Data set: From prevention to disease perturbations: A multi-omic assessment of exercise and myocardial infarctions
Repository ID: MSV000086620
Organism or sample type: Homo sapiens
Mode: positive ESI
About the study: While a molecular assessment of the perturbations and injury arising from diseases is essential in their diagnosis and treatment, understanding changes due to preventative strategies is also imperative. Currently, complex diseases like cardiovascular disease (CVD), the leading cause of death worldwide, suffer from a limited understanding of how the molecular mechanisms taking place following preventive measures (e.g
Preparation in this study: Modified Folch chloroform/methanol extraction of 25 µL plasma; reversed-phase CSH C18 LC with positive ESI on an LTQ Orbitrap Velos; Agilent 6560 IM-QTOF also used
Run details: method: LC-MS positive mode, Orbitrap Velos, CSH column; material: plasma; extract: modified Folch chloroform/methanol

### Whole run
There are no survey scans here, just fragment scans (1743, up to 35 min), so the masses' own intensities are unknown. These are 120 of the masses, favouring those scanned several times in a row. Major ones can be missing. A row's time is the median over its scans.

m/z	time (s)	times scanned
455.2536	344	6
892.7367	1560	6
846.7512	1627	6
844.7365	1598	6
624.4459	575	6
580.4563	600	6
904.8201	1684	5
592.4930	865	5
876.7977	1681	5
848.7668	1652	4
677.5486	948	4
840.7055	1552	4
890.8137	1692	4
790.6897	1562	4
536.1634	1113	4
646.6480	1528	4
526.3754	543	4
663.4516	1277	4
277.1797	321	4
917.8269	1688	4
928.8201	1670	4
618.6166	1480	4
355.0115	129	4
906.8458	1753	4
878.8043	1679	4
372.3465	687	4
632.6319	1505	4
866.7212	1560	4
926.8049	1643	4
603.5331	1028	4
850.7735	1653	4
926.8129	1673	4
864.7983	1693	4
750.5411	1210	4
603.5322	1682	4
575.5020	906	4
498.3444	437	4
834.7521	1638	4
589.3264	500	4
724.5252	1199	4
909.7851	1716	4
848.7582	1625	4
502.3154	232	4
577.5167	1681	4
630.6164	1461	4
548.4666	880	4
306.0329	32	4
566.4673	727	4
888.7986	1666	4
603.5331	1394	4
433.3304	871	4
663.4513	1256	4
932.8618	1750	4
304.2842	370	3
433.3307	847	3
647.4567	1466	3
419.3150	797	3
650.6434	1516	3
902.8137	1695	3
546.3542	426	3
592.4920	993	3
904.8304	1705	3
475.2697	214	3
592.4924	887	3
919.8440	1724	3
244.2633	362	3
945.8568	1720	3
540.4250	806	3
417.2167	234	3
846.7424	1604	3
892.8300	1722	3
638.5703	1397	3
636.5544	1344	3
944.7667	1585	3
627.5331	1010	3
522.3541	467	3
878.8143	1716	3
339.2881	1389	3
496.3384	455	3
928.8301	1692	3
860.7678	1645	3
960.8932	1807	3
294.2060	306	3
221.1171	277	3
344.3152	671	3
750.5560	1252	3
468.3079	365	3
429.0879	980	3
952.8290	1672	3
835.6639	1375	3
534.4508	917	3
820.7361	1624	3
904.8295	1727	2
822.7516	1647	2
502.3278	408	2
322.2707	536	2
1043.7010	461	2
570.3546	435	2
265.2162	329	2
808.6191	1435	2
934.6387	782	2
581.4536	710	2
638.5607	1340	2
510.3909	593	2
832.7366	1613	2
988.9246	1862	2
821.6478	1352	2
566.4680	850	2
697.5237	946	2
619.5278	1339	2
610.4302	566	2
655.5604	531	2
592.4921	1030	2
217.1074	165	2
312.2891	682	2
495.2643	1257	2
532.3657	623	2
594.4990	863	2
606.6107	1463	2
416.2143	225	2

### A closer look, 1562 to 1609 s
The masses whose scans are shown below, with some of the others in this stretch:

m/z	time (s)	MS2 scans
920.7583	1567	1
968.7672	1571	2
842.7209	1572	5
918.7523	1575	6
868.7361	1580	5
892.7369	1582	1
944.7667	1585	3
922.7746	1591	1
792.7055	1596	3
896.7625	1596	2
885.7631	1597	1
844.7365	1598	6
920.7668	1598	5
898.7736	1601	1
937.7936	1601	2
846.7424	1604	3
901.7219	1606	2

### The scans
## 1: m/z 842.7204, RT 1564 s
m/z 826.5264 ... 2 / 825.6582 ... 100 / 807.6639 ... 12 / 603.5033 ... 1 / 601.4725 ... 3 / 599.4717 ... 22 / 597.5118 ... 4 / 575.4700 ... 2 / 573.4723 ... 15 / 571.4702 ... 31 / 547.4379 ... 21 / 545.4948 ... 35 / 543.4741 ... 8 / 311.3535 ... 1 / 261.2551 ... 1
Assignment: Tentative composition C53H96NO6+.

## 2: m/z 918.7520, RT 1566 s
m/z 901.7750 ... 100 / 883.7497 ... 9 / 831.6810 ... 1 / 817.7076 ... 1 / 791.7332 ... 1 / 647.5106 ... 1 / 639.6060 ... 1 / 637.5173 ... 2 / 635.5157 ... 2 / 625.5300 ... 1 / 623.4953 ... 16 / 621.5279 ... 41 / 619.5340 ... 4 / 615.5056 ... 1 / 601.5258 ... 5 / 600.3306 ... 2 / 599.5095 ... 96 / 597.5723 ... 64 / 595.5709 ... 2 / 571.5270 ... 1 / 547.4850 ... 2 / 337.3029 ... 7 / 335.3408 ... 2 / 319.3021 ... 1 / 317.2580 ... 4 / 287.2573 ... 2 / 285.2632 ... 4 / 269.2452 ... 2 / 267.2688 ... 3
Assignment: Composition C59H100NO6+; not identified further.

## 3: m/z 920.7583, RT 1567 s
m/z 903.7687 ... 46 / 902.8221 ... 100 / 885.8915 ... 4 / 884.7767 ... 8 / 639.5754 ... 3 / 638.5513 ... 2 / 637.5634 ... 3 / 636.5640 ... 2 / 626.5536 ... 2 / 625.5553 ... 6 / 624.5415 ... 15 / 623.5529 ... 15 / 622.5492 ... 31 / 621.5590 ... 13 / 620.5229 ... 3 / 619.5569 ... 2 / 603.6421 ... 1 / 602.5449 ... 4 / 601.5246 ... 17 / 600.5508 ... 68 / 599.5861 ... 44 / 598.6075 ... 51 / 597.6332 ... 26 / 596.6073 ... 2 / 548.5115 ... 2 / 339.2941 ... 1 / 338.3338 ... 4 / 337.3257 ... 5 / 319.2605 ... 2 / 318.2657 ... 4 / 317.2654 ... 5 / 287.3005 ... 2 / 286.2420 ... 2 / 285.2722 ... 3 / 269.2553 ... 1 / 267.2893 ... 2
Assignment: Composition C59H100NO6+; not identified further. The selected precursor is its M+2 isotope peak.

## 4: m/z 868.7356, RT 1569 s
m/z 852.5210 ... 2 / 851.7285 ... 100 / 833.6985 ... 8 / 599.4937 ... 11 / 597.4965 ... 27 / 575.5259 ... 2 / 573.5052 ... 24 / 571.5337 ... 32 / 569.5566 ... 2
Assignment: Tentative composition C55H98NO6+.

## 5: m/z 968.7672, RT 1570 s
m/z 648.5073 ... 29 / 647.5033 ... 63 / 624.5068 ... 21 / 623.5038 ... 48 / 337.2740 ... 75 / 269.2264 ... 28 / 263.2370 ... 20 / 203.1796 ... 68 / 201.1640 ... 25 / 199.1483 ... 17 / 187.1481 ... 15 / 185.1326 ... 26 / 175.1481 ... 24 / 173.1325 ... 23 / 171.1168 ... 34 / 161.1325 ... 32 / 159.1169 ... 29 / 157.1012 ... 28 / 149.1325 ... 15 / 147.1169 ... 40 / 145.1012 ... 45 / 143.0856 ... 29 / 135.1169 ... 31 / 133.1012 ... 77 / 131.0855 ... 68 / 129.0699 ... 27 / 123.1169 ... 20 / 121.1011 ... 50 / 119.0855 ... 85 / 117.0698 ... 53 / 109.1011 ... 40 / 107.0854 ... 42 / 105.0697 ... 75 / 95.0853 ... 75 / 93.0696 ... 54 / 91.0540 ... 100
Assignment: Lipid: TG 60:12 (C63H98O6, [M+NH4]+).
Peak formulas, by exact mass:
- 91.0540 C7H7+
- 93.0696 C7H9+
- 95.0853 C7H11+
- 105.0697 C8H9+
- 107.0854 C8H11+
- 109.1011 C8H13+
- 117.0698 C9H9+
- 119.0855 C9H11+
- 121.1011 C9H13+
- 123.1169 C9H15+
- 129.0699 C10H9+
- 131.0855 C10H11+
- 133.1012 C10H13+
- 135.1169 C10H15+
- 143.0856 C11H11+
- 145.1012 C11H13+
- 147.1169 C11H15+
- 149.1325 C11H17+
- 157.1012 C12H13+
- 159.1169 C12H15+
- 161.1325 C12H17+
- 171.1168 C13H15+
- 173.1325 C13H17+
- 175.1481 C13H19+
- 185.1326 C14H17+
- 187.1481 C14H19+
- 199.1483 C15H19+
- 201.1640 C15H21+
- 203.1796 C15H23+
- 263.2370 C18H31O+
- 269.2264 C20H29+
- 337.2740 C21H37O3+
- 623.5038 C41H67O4+
- 647.5033 C43H67O4+

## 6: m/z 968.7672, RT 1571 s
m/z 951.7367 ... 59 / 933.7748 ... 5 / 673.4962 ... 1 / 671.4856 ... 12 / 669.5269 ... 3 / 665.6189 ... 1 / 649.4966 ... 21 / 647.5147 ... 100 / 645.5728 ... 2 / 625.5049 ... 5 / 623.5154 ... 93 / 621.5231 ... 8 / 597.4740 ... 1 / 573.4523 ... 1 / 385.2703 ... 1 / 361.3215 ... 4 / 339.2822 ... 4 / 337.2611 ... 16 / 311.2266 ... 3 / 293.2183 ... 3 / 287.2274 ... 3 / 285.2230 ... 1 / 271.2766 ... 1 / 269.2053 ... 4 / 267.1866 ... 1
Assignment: Composition C63H102NO6+; not identified further.

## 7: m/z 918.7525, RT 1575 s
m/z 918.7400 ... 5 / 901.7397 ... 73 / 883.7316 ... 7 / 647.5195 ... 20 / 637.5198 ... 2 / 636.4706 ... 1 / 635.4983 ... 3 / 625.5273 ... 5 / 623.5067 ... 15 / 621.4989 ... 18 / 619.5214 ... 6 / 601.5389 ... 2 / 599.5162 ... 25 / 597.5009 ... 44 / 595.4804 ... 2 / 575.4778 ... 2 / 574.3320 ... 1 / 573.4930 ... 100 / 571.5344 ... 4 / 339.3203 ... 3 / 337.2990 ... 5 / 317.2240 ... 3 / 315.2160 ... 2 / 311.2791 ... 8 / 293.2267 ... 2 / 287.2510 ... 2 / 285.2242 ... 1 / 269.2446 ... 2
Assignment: Composition C59H100NO6+; not identified further.

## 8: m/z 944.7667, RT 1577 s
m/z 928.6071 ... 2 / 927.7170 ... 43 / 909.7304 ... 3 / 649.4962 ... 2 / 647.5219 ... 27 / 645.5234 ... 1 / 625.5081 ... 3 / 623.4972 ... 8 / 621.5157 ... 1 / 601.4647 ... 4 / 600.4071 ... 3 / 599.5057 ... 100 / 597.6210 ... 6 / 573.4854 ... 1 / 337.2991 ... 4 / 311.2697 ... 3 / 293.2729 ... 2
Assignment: Composition C61H102NO6+; not identified further. Likely class: Glycerolipids.
Peak formulas, by exact mass:
- 599.5057 C42H65NO+•
- 647.5219 C40H71O6+

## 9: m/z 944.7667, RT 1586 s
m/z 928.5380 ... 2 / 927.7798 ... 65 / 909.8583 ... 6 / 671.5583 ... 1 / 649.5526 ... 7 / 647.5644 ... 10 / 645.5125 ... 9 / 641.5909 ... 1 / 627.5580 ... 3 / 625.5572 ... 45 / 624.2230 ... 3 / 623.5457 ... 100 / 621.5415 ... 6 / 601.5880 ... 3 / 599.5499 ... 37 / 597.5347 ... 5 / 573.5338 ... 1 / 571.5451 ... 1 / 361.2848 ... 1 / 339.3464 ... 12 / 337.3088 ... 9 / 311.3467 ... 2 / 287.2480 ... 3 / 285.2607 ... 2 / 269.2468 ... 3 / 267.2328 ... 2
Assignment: Tentative composition C61H102NO6+. Likely class: Glycerolipids. This scan alone may not settle the call.
Peak formulas, by exact mass:
- 337.3088 C22H41O2+

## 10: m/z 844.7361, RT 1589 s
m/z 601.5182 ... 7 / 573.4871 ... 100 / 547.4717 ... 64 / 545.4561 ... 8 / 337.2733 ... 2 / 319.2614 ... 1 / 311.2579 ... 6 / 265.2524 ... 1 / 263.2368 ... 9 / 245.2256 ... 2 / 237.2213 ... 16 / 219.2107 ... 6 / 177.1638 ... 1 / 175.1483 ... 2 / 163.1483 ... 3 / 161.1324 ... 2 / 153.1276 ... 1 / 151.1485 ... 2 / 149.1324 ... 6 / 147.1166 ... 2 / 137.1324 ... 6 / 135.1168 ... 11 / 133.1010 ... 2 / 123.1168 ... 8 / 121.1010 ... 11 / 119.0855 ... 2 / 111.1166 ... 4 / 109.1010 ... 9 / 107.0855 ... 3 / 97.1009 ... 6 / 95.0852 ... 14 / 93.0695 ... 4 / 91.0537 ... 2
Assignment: triacylglycerol; TG 50:4; C53H94O6; [M+NH4]+. Only the total of carbons and double bonds is known.
Peak formulas, by exact mass:
- 95.0852 C7H11+
- 97.1009 C7H13+
- 109.1010 C8H13+
- 121.1010 C9H13+
- 123.1168 C9H15+
- 135.1168 C10H15+
- 137.1324 C10H17+
- 149.1324 C11H17+
- 219.2107 C16H27+
- 237.2213 C16H29O+
- 263.2368 C18H31O+
- 311.2579 C19H35O3+
- 545.4561 C35H61O4+
- 547.4717 C35H63O4+
- 573.4871 C37H65O4+
- 601.5182 C39H69O4+

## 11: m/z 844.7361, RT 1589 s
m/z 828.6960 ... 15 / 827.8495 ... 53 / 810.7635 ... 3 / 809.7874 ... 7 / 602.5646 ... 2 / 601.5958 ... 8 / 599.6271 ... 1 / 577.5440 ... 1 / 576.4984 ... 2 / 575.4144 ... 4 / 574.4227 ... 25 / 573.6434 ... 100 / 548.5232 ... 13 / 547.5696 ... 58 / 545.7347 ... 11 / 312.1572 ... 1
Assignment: Tentative composition C53H98NO6+.

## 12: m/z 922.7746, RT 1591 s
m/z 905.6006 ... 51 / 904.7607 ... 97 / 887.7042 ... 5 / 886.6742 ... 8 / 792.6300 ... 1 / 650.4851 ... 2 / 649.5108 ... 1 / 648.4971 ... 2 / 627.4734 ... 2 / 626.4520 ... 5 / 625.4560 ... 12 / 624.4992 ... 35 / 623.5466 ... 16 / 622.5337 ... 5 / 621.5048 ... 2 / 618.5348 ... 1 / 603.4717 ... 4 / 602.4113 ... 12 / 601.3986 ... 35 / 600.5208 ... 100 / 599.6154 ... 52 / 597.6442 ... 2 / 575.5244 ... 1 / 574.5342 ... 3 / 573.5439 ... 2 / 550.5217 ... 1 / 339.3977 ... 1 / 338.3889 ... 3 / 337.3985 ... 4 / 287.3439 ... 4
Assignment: Tentative composition C59H102NO6+. The selected precursor is its M+2 isotope peak.

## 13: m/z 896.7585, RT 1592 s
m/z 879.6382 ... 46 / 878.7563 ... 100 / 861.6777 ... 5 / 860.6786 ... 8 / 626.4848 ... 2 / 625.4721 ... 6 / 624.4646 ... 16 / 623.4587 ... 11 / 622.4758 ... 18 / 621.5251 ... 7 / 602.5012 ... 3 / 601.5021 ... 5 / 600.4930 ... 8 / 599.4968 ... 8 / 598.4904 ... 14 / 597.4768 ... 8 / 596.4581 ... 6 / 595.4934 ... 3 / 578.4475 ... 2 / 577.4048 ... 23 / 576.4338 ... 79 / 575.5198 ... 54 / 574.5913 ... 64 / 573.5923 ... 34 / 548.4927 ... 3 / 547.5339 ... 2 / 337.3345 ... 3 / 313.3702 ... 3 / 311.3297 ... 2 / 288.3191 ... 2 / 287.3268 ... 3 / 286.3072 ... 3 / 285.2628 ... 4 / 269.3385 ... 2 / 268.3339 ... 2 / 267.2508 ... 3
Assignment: Tentative composition C57H100NO6+. The selected precursor is its M+2 isotope peak.

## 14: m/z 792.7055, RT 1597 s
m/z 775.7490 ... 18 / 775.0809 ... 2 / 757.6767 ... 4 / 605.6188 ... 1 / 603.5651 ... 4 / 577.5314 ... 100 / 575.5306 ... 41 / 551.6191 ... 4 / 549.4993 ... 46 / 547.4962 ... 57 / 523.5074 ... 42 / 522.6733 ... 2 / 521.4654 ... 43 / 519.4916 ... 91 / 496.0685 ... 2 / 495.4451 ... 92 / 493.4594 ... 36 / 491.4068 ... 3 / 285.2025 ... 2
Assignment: Composition C49H94NO6+; not identified further.

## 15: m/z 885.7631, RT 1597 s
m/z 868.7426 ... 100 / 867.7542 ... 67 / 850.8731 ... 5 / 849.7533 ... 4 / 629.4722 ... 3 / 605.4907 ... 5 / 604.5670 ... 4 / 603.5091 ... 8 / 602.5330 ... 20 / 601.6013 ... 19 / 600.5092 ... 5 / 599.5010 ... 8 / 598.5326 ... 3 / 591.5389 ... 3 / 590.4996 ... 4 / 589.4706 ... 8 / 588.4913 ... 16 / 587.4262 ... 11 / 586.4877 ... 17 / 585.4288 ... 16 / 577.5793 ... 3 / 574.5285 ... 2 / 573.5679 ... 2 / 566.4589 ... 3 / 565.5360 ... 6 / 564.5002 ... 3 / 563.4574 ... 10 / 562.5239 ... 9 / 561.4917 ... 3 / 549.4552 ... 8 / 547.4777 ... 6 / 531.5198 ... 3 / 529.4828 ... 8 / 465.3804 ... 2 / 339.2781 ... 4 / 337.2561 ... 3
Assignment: Tentative composition C55H101N2O6+. This ion alone may not settle the call.

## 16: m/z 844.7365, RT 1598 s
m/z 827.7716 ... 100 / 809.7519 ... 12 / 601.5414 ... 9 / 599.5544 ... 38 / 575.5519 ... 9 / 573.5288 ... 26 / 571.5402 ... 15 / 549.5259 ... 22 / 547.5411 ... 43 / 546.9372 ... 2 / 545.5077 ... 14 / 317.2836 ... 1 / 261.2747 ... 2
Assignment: Tentative composition C53H98NO6+. This scan alone may not settle the call. Some main peaks are unassigned, so the spectrum may be mixed.

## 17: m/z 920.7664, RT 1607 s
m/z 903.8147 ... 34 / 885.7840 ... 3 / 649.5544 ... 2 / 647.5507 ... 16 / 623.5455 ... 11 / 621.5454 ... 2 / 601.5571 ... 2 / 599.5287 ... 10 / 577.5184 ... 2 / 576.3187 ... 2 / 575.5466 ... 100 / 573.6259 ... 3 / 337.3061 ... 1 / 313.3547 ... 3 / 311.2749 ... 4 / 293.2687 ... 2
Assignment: Composition C59H102NO6+; not identified further. This scan alone may not settle the call.

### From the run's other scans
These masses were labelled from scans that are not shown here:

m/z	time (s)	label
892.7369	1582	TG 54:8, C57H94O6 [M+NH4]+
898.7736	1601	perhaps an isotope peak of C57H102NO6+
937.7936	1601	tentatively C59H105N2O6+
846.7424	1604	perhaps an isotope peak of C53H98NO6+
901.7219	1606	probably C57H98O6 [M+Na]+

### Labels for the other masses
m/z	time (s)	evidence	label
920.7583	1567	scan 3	perhaps an isotope peak of C59H100NO6+
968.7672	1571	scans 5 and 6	TG 60:12, C63H98O6 [M+NH4]+
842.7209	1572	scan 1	tentatively C53H96NO6+
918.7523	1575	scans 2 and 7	probably C59H100NO6+
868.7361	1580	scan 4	tentatively C55H98NO6+
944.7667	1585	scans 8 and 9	C61H102NO6+
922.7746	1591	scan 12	perhaps an isotope peak of C59H102NO6+
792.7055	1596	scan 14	probably C49H94NO6+
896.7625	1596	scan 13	perhaps an isotope peak of C57H100NO6+
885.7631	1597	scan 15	tentatively C55H101N2O6+
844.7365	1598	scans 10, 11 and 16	TG 50:4, C53H94O6 [M+NH4]+
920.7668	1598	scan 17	probably C59H102NO6+